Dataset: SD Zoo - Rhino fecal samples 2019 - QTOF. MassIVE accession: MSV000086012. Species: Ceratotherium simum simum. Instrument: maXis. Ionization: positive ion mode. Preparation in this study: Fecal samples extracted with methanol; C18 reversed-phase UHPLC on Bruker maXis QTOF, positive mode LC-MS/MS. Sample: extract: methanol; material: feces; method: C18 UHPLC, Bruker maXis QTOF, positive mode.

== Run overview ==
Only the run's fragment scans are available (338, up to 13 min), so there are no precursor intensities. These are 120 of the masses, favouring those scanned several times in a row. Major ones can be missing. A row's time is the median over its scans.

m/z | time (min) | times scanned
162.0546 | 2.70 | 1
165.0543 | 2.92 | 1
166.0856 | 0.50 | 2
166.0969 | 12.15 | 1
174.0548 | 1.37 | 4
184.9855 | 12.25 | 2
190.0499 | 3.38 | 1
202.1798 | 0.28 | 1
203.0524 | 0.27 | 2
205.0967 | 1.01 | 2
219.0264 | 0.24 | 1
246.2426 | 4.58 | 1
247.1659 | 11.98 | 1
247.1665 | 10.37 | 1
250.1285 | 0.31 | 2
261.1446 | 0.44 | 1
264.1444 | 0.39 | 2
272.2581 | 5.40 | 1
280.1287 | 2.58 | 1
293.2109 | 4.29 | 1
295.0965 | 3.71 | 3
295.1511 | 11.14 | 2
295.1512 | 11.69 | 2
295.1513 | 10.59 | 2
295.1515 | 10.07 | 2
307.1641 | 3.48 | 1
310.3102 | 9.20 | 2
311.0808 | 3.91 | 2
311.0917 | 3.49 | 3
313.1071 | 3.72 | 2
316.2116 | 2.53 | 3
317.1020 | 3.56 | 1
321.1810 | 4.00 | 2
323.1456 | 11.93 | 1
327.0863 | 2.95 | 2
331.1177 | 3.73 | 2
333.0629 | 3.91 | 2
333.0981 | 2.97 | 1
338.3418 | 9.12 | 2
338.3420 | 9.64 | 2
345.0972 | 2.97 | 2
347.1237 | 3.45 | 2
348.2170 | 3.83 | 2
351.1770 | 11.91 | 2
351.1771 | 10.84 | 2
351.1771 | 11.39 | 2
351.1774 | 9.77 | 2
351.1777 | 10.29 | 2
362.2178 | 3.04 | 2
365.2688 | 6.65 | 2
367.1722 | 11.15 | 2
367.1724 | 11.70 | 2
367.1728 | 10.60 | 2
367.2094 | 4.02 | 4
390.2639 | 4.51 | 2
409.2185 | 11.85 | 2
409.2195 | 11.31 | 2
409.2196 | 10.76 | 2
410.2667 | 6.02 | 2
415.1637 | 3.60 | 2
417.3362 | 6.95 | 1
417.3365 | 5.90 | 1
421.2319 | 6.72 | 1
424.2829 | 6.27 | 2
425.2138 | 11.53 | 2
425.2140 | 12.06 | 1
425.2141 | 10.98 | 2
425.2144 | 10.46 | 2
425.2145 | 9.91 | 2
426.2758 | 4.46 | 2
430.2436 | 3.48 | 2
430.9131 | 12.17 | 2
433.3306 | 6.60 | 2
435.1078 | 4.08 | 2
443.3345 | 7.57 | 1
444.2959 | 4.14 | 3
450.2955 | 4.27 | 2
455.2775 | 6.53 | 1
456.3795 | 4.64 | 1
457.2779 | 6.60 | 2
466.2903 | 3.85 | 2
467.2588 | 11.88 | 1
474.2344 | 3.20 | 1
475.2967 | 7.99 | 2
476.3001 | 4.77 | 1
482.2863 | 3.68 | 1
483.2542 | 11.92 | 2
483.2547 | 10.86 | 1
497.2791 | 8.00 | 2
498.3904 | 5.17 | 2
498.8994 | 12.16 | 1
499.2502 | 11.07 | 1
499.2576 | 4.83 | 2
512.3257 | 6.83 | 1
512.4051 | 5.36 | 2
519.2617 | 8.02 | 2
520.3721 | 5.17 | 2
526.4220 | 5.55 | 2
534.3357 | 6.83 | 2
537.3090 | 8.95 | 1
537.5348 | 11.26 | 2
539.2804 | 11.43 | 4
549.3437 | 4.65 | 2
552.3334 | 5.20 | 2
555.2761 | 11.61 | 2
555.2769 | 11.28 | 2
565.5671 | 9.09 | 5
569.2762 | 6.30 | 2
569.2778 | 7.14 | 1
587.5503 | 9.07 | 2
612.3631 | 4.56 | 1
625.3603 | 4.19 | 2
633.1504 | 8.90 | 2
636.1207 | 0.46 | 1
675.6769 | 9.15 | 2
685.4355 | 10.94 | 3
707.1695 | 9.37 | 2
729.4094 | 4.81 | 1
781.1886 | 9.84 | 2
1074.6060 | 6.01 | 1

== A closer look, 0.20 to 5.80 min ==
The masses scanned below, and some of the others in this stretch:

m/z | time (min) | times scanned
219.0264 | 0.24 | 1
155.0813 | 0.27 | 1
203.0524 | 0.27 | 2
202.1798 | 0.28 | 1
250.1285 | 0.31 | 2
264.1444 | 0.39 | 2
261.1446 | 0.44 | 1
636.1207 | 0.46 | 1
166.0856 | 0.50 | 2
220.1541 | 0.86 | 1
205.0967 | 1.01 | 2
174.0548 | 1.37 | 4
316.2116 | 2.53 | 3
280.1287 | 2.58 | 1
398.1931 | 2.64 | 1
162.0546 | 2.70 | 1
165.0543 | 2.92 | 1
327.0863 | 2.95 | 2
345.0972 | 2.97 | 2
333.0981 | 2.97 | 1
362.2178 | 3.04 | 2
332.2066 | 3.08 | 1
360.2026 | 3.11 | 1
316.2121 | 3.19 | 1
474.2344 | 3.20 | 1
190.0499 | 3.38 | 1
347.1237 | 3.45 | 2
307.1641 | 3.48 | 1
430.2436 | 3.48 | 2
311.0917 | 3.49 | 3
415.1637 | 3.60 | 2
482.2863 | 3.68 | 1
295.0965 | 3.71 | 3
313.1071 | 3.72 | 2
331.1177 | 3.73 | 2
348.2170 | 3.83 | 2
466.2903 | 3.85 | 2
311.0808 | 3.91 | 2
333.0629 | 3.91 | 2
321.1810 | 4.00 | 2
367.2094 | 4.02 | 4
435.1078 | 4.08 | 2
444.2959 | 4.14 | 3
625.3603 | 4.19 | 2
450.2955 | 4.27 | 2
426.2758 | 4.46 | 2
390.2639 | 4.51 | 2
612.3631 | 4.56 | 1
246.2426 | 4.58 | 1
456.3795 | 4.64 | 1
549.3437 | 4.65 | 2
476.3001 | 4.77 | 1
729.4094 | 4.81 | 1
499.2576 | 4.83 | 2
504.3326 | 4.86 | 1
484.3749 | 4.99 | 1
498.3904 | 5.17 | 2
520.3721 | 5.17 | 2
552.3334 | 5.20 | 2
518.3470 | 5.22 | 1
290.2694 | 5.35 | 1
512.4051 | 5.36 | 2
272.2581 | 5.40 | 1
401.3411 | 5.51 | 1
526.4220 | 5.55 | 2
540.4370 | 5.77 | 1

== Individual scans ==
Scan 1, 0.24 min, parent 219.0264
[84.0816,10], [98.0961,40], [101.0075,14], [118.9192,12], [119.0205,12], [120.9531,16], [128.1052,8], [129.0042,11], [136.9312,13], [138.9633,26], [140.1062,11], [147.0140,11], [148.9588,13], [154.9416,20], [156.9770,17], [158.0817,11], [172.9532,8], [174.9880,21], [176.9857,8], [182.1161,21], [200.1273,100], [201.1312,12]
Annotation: Reads as inorganic or metal-containing ion. A better scan would help confirm this.

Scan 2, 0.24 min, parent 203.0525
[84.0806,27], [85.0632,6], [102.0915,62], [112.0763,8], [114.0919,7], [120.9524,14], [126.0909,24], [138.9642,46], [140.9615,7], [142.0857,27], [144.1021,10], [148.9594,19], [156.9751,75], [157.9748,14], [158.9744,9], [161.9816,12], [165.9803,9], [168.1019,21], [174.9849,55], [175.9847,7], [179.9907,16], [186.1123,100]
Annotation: Reads as inorganic or metal-containing ion. A better scan would help confirm this.

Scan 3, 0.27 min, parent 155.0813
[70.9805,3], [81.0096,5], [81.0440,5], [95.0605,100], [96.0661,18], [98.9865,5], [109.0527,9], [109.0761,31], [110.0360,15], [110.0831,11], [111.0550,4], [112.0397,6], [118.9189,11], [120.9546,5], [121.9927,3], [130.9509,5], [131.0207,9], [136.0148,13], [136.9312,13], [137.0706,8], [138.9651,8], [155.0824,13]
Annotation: Mass differences fit CH2O2 to 109.0761, C2H4O2 to 95.0605. Assigned ions: 137.0706 C7H9N2O+, 109.0761 C6H9N2+, 95.0605 C5H7N2+. Likely formula C7H10N2O2 ([M+H]+, ion C7H11N2O2+).
Ranked candidates for C7H10N2O2 [M+H]+: 0.15 3-(3-methylimidazol-4-yl)propanoic acid, Cn1cncc1CCC(=O)O; 0.85 not listed

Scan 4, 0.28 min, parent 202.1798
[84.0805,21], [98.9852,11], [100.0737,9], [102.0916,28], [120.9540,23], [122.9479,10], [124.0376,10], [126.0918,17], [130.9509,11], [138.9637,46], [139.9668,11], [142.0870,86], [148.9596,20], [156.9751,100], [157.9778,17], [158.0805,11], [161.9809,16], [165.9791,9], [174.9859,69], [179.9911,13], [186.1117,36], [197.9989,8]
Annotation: Ion formula C11H24NO2+; adduct and structure open. A better scan would help confirm this. Some main peaks are unassigned, so the spectrum may be mixed.

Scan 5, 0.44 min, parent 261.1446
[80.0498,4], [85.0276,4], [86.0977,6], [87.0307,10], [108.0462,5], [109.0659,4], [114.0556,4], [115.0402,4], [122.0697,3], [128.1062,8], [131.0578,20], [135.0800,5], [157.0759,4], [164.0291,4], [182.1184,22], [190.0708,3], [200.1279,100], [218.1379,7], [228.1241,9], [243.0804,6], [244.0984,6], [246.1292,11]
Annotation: Fragment formulas: 200.1279 C10H18NO3+, 182.1184 C10H16NO2+, 128.1062 C7H14NO+. Tentative composition C11H21N2O5+.

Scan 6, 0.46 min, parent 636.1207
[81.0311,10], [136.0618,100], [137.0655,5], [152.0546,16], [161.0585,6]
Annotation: Assigned product ions: 152.0546 C4H10NO5+, 136.0618 C5H6N5+. Likely formula C20H27N7O13P2 ([M+H]+, ion C20H28N7O13P2+). Likely class: Pyrimidine nucleotides.
Ranked candidates for C20H27N7O13P2 [M+H]+: 0.12 Cc1cn(C2CC(O)C(COP(=O)(O)OC3CC(n4cnc5c(N)ncnc54)OC3COP(=O)(O)O)O2)c(=O)[nH]c1=O; 0.03 Cc1cn(C2CC(OP(=O)(O)OCC3OC(n4cnc5c(N)ncnc54)CC3O)C(COP(=O)(O)O)O2)c(=O)[nH]c1=O; 0.85 not listed

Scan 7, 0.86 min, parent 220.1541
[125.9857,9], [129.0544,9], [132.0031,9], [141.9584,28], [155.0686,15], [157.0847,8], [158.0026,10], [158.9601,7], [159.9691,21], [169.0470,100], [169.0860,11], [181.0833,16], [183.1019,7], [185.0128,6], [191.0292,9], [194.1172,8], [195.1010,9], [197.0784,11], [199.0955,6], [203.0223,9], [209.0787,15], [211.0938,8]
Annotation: Tentative composition C10H22NO4+. Some main peaks are unassigned, so the spectrum may be mixed.

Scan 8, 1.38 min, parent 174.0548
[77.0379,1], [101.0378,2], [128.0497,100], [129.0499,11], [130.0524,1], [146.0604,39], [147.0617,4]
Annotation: Mass differences fit CO to 146.0604, CH2O2 to 128.0497. Assigned ions: 146.0604 C9H8NO+, 128.0497 C9H6N+. Tentatively 2-quinolinecarboxylic acid, O=C(O)c1ccc2ccccc2n1 (C10H7NO2, [M+H]+).
Ranked candidates for C10H7NO2 [M+H]+: 0.64 2-quinolinecarboxylic acid, O=C(O)c1ccc2ccccc2n1; 0.36 not listed

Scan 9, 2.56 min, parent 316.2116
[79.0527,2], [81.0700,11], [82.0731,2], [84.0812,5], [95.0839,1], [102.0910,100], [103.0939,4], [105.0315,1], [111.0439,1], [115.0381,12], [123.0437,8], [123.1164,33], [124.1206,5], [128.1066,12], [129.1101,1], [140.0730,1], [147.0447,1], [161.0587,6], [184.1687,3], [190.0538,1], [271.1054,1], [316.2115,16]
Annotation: Peaks explained: 161.0587 C10H9O2+, 128.1066 C7H14NO+, 123.1164 C9H15+, 115.0381 C5H7O3+, 102.0910 C5H12NO+, 81.0700 C6H9+. Likely formula C16H29NO5 ([M+H]+, ion C16H30NO5+). Likely class: Fatty Acyls.
Ranked candidates for C16H29NO5 [M+H]+: 0.11 COC(=O)CCC(=O)OCCN1C(C)(C)CC(O)CC1(C)C; 0.03 CC1(C)CC(OC(=O)CCCC(=O)O)CC(C)(C)N1CCO (in silico); 0.03 COC(=O)CCC(=O)OC1CC(C)(C)N(CCO)C(C)(C)C1 (in silico); 0.83 not listed

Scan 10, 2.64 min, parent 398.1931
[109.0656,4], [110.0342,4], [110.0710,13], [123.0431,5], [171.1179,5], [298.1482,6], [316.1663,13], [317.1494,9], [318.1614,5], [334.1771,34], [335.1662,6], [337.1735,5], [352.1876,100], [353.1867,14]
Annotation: Mass differences fit CH2O2 to 352.1876, CH2O2 + H2O to 334.1771. Fragments: 352.1876 C17H26N3O5+, 334.1771 C17H24N3O4+, 316.1663 C17H22N3O3+. Tentative composition C18H28N3O7+.

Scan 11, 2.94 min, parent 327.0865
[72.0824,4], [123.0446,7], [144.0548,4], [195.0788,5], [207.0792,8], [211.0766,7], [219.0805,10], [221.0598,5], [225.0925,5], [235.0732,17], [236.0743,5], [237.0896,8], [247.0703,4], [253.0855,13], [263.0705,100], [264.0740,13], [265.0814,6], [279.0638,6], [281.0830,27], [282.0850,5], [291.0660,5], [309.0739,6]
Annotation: Mass differences fit CH2O2 + H2O to 263.0705, C2H2O3 to 253.0855. Fragments: 263.0705 C17H11O3+, 253.0855 C16H13O3+, 219.0805 C16H11O+. Likely formula C18H14O6 ([M+H]+, ion C18H15O6+).

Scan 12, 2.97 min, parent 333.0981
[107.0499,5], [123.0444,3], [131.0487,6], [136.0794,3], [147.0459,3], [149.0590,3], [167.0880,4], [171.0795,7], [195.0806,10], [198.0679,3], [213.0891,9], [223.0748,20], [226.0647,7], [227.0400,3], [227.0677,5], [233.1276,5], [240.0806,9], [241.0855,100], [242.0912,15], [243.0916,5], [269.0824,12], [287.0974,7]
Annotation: Mass differences fit CH2O2 + H2O to 269.0824. Ion formula C17H17O7+; adduct and structure open. A better scan would help confirm this.

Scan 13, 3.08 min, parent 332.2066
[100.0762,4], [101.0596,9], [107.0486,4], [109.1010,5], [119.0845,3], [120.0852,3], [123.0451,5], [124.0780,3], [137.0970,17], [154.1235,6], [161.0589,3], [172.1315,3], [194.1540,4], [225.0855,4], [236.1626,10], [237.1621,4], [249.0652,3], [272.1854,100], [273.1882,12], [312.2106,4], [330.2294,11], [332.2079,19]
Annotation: Mass differences fit C2H4O2 to 272.1854. Peaks explained: 272.1854 C14H26NO4+, 236.1626 C14H22NO2+, 109.1010 C8H13+, 107.0486 C7H7O+, 101.0596 C5H9O2+. Likely formula C16H29NO6 ([M+H]+, ion C16H30NO6+).

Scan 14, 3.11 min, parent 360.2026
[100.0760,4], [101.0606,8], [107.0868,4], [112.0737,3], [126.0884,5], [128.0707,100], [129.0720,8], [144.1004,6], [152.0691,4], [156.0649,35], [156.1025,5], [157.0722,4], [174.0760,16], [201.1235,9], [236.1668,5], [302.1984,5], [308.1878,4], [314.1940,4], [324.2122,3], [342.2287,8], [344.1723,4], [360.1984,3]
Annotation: Peaks explained: 156.0649 C7H10NO3+, 128.0707 C6H10NO2+. Likely formula C17H29NO7 ([M+H]+, ion C17H30NO7+).

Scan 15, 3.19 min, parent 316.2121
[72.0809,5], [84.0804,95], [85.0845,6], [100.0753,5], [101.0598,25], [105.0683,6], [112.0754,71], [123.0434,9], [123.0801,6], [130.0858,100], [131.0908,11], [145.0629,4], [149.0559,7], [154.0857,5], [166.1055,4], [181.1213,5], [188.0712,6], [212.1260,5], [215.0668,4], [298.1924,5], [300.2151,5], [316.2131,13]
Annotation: Tentative composition C16H30NO5+.

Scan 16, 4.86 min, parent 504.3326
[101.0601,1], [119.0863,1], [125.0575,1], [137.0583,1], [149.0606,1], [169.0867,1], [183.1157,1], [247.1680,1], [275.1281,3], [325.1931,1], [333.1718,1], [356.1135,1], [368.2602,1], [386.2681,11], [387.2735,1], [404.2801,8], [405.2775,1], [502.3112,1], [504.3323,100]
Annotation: Tentative composition C29H46NO6+.

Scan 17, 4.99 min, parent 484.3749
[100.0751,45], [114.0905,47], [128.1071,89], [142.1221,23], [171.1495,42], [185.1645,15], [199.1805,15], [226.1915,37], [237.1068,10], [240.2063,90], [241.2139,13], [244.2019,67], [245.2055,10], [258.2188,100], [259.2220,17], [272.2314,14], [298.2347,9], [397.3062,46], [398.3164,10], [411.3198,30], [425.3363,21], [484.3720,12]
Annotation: Low-mass fragments fit 171.1495 C9H19N2O+, 128.1071 C7H14NO+. Candidate ion formulas, none certain: C26H50N3O5+ 0.12. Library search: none.

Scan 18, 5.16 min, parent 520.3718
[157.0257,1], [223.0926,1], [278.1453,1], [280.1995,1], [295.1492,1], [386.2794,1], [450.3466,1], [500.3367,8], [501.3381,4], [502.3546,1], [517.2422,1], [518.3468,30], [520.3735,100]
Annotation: Tentative composition C32H51NNaO3+. This ion alone may not settle the call.

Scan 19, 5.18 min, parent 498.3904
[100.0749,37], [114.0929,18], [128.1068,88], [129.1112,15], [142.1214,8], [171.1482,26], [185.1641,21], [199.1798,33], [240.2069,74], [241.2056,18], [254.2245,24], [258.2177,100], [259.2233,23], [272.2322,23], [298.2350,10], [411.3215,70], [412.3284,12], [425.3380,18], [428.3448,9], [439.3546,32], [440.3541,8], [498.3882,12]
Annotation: Fragments: 411.3215 C23H43N2O4+, 258.2177 C13H28N3O2+, 240.2069 C13H26N3O+, 199.1798 C11H23N2O+, 128.1068 C7H14NO+, 100.0749 C5H10NO+. Tentative composition C27H52N3O5+.

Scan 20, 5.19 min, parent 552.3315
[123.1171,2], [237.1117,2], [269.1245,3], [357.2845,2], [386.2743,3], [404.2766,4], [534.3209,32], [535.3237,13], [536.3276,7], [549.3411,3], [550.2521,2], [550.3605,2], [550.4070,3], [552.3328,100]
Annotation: Mass differences fit H2O to 534.3209. Tentative composition C33H46NO6+. A better scan would help confirm this.

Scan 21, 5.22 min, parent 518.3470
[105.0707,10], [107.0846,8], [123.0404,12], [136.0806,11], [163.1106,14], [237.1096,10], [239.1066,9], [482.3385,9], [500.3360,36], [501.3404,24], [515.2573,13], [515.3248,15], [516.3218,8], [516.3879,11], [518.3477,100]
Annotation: Mass differences fit H2O to 500.3360. Tentative composition C30H48NO6+.

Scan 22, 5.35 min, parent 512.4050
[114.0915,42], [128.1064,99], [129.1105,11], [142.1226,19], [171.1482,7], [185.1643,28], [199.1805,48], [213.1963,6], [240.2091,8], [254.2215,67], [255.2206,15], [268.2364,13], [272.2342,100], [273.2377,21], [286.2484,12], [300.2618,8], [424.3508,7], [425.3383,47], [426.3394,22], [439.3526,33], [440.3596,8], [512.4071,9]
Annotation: Fragment formulas: 425.3383 C24H45N2O4+, 254.2215 C14H28N3O+, 199.1805 C11H23N2O+, 128.1064 C7H14NO+. Likely formula C28H53N3O5 ([M+H]+, ion C28H54N3O5+). Likely class: Fatty Acyls.

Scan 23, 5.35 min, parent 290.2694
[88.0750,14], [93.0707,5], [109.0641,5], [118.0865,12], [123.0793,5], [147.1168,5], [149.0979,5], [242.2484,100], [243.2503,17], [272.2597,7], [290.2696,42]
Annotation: Assigned ions: 242.2484 C15H32NO+, 147.1168 C11H15+, 123.0793 C8H11O+, 118.0865 C5H12NO2+, 109.0641 C7H9O+, 88.0750 C4H10NO+. Likely formula C16H35NO3 ([M+H]+, ion C16H36NO3+). Likely class: Organonitrogen compounds.
Ranked candidates for C16H35NO3 [M+H]+: 0.46 N,N-bis(2-hydroxyethyl)dodecan-1-amine oxide, CCCCCCCCCCCC[N+]([O-])(CCO)CCO; 0.54 not listed

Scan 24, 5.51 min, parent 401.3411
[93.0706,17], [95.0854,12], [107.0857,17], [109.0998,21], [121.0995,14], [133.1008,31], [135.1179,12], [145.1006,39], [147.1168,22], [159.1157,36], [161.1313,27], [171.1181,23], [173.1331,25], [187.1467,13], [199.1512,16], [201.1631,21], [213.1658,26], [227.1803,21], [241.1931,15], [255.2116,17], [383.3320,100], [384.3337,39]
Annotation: Mass differences fit H2O to 383.3320. Fragments: 383.3320 C27H43O+, 159.1157 C12H15+, 145.1006 C11H13+, 133.1008 C10H13+. Likely formula C27H44O2 ([M+H]+, ion C27H45O2+). Likely class: Steroids and steroid derivatives.

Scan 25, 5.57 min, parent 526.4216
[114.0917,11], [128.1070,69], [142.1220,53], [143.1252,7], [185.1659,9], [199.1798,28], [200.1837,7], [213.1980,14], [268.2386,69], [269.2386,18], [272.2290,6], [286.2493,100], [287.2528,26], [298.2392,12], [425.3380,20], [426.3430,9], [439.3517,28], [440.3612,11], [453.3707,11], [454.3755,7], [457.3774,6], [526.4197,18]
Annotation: Fragment formulas: 439.3517 C25H47N2O4+, 286.2493 C15H32N3O2+, 268.2386 C15H30N3O+, 199.1798 C11H23N2O+, 142.1220 C8H16NO+, 128.1070 C7H14NO+. Likely formula C29H55N3O5 ([M+H]+, ion C29H56N3O5+).

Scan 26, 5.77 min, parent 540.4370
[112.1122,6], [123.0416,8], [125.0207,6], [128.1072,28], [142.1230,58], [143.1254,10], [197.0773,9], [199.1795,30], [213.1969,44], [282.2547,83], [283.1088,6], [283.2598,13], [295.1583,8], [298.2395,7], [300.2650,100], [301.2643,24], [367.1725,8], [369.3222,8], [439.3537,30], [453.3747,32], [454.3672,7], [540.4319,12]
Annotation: Low-mass fragments fit 142.1230 C8H16NO+, 128.1072 C7H14NO+, 112.1122 C7H14N+. No formula scored well. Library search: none.

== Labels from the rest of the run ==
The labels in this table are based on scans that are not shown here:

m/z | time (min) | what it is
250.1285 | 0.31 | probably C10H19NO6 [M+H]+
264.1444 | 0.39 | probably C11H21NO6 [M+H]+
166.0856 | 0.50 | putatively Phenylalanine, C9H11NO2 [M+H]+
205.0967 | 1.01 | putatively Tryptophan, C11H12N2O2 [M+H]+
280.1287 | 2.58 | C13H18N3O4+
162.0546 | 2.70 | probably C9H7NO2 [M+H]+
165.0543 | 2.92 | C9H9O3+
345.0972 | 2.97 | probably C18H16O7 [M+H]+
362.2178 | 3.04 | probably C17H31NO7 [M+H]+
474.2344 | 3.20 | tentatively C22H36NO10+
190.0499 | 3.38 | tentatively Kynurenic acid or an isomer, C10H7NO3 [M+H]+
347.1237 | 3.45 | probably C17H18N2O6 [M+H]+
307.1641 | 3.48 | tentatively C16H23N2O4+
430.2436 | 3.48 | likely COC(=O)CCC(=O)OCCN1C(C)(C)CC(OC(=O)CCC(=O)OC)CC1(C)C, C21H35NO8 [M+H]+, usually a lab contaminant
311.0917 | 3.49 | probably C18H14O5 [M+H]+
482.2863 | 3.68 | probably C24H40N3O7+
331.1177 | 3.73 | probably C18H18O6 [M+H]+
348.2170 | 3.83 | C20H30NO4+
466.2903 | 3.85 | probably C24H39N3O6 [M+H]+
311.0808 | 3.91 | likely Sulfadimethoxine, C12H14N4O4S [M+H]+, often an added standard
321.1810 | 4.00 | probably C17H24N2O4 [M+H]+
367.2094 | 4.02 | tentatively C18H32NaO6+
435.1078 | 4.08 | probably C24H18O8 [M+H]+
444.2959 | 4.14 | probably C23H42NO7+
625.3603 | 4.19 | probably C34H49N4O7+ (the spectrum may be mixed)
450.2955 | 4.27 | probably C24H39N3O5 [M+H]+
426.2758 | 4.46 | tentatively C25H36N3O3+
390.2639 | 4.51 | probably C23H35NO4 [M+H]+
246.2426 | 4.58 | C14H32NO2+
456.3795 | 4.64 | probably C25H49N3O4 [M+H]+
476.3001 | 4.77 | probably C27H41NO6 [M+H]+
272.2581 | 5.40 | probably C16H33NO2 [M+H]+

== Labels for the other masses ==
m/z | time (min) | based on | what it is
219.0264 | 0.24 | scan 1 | probably an inorganic or metal-containing ion
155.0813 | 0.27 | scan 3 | probably C7H10N2O2 [M+H]+
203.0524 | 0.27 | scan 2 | probably an inorganic or metal-containing ion
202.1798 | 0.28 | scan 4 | probably C11H24NO2+ (the spectrum may be mixed)
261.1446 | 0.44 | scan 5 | tentatively C11H21N2O5+
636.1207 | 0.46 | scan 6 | probably C20H27N7O13P2 [M+H]+
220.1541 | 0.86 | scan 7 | tentatively C10H22NO4+ (the spectrum may be mixed)
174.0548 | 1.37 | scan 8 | tentatively 2-quinolinecarboxylic acid, C10H7NO2 [M+H]+
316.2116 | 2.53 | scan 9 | probably C16H29NO5 [M+H]+
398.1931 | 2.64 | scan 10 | tentatively C18H28N3O7+
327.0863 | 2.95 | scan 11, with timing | probably [M+H-H2O]+ of the molecule that gives 345.0972 (C18H16O7)
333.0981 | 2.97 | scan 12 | probably C17H17O7+
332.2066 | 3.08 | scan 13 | probably C16H29NO6 [M+H]+
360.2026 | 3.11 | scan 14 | probably C17H29NO7 [M+H]+
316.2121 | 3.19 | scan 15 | tentatively C16H30NO5+
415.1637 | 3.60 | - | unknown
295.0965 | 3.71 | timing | probably [M+H-2H2O]+ of the molecule that gives 331.1177 (C18H18O6)
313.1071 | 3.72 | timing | probably [M+H-H2O]+ of the molecule that gives 331.1177 (C18H18O6)
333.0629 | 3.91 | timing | probably [M+Na]+ of the molecule that gives 311.0808 (likely Sulfadimethoxine), often an added standard
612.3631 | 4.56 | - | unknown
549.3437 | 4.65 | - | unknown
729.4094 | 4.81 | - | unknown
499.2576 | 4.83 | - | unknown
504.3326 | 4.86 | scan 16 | tentatively C29H46NO6+
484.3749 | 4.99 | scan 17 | unknown
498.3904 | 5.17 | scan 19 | tentatively C27H52N3O5+
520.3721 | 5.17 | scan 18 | tentatively C32H51NNaO3+
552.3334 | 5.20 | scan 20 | tentatively C33H46NO6+
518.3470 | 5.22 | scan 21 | tentatively C30H48NO6+
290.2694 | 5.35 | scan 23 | probably C16H35NO3 [M+H]+
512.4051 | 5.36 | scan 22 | probably C28H53N3O5 [M+H]+
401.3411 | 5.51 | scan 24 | probably C27H44O2 [M+H]+
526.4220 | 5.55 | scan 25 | probably C29H55N3O5 [M+H]+
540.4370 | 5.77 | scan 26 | unknown

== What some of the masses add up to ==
- At 2.97 min, 2 masses probably come from one molecule, C18H16O7: 345.0972 [M+H]+ and 327.0863 [M+H-H2O]+.
- At 3.73 min, 3 masses probably come from one molecule, C18H18O6: 331.1177 [M+H]+, 313.1071 [M+H-H2O]+ and 295.0965 [M+H-2H2O]+.
- At 3.91 min, 2 masses probably come from one molecule, likely Sulfadimethoxine (C12H14N4O4S), often an added standard: 311.0808 [M+H]+ and 333.0629 [M+Na]+.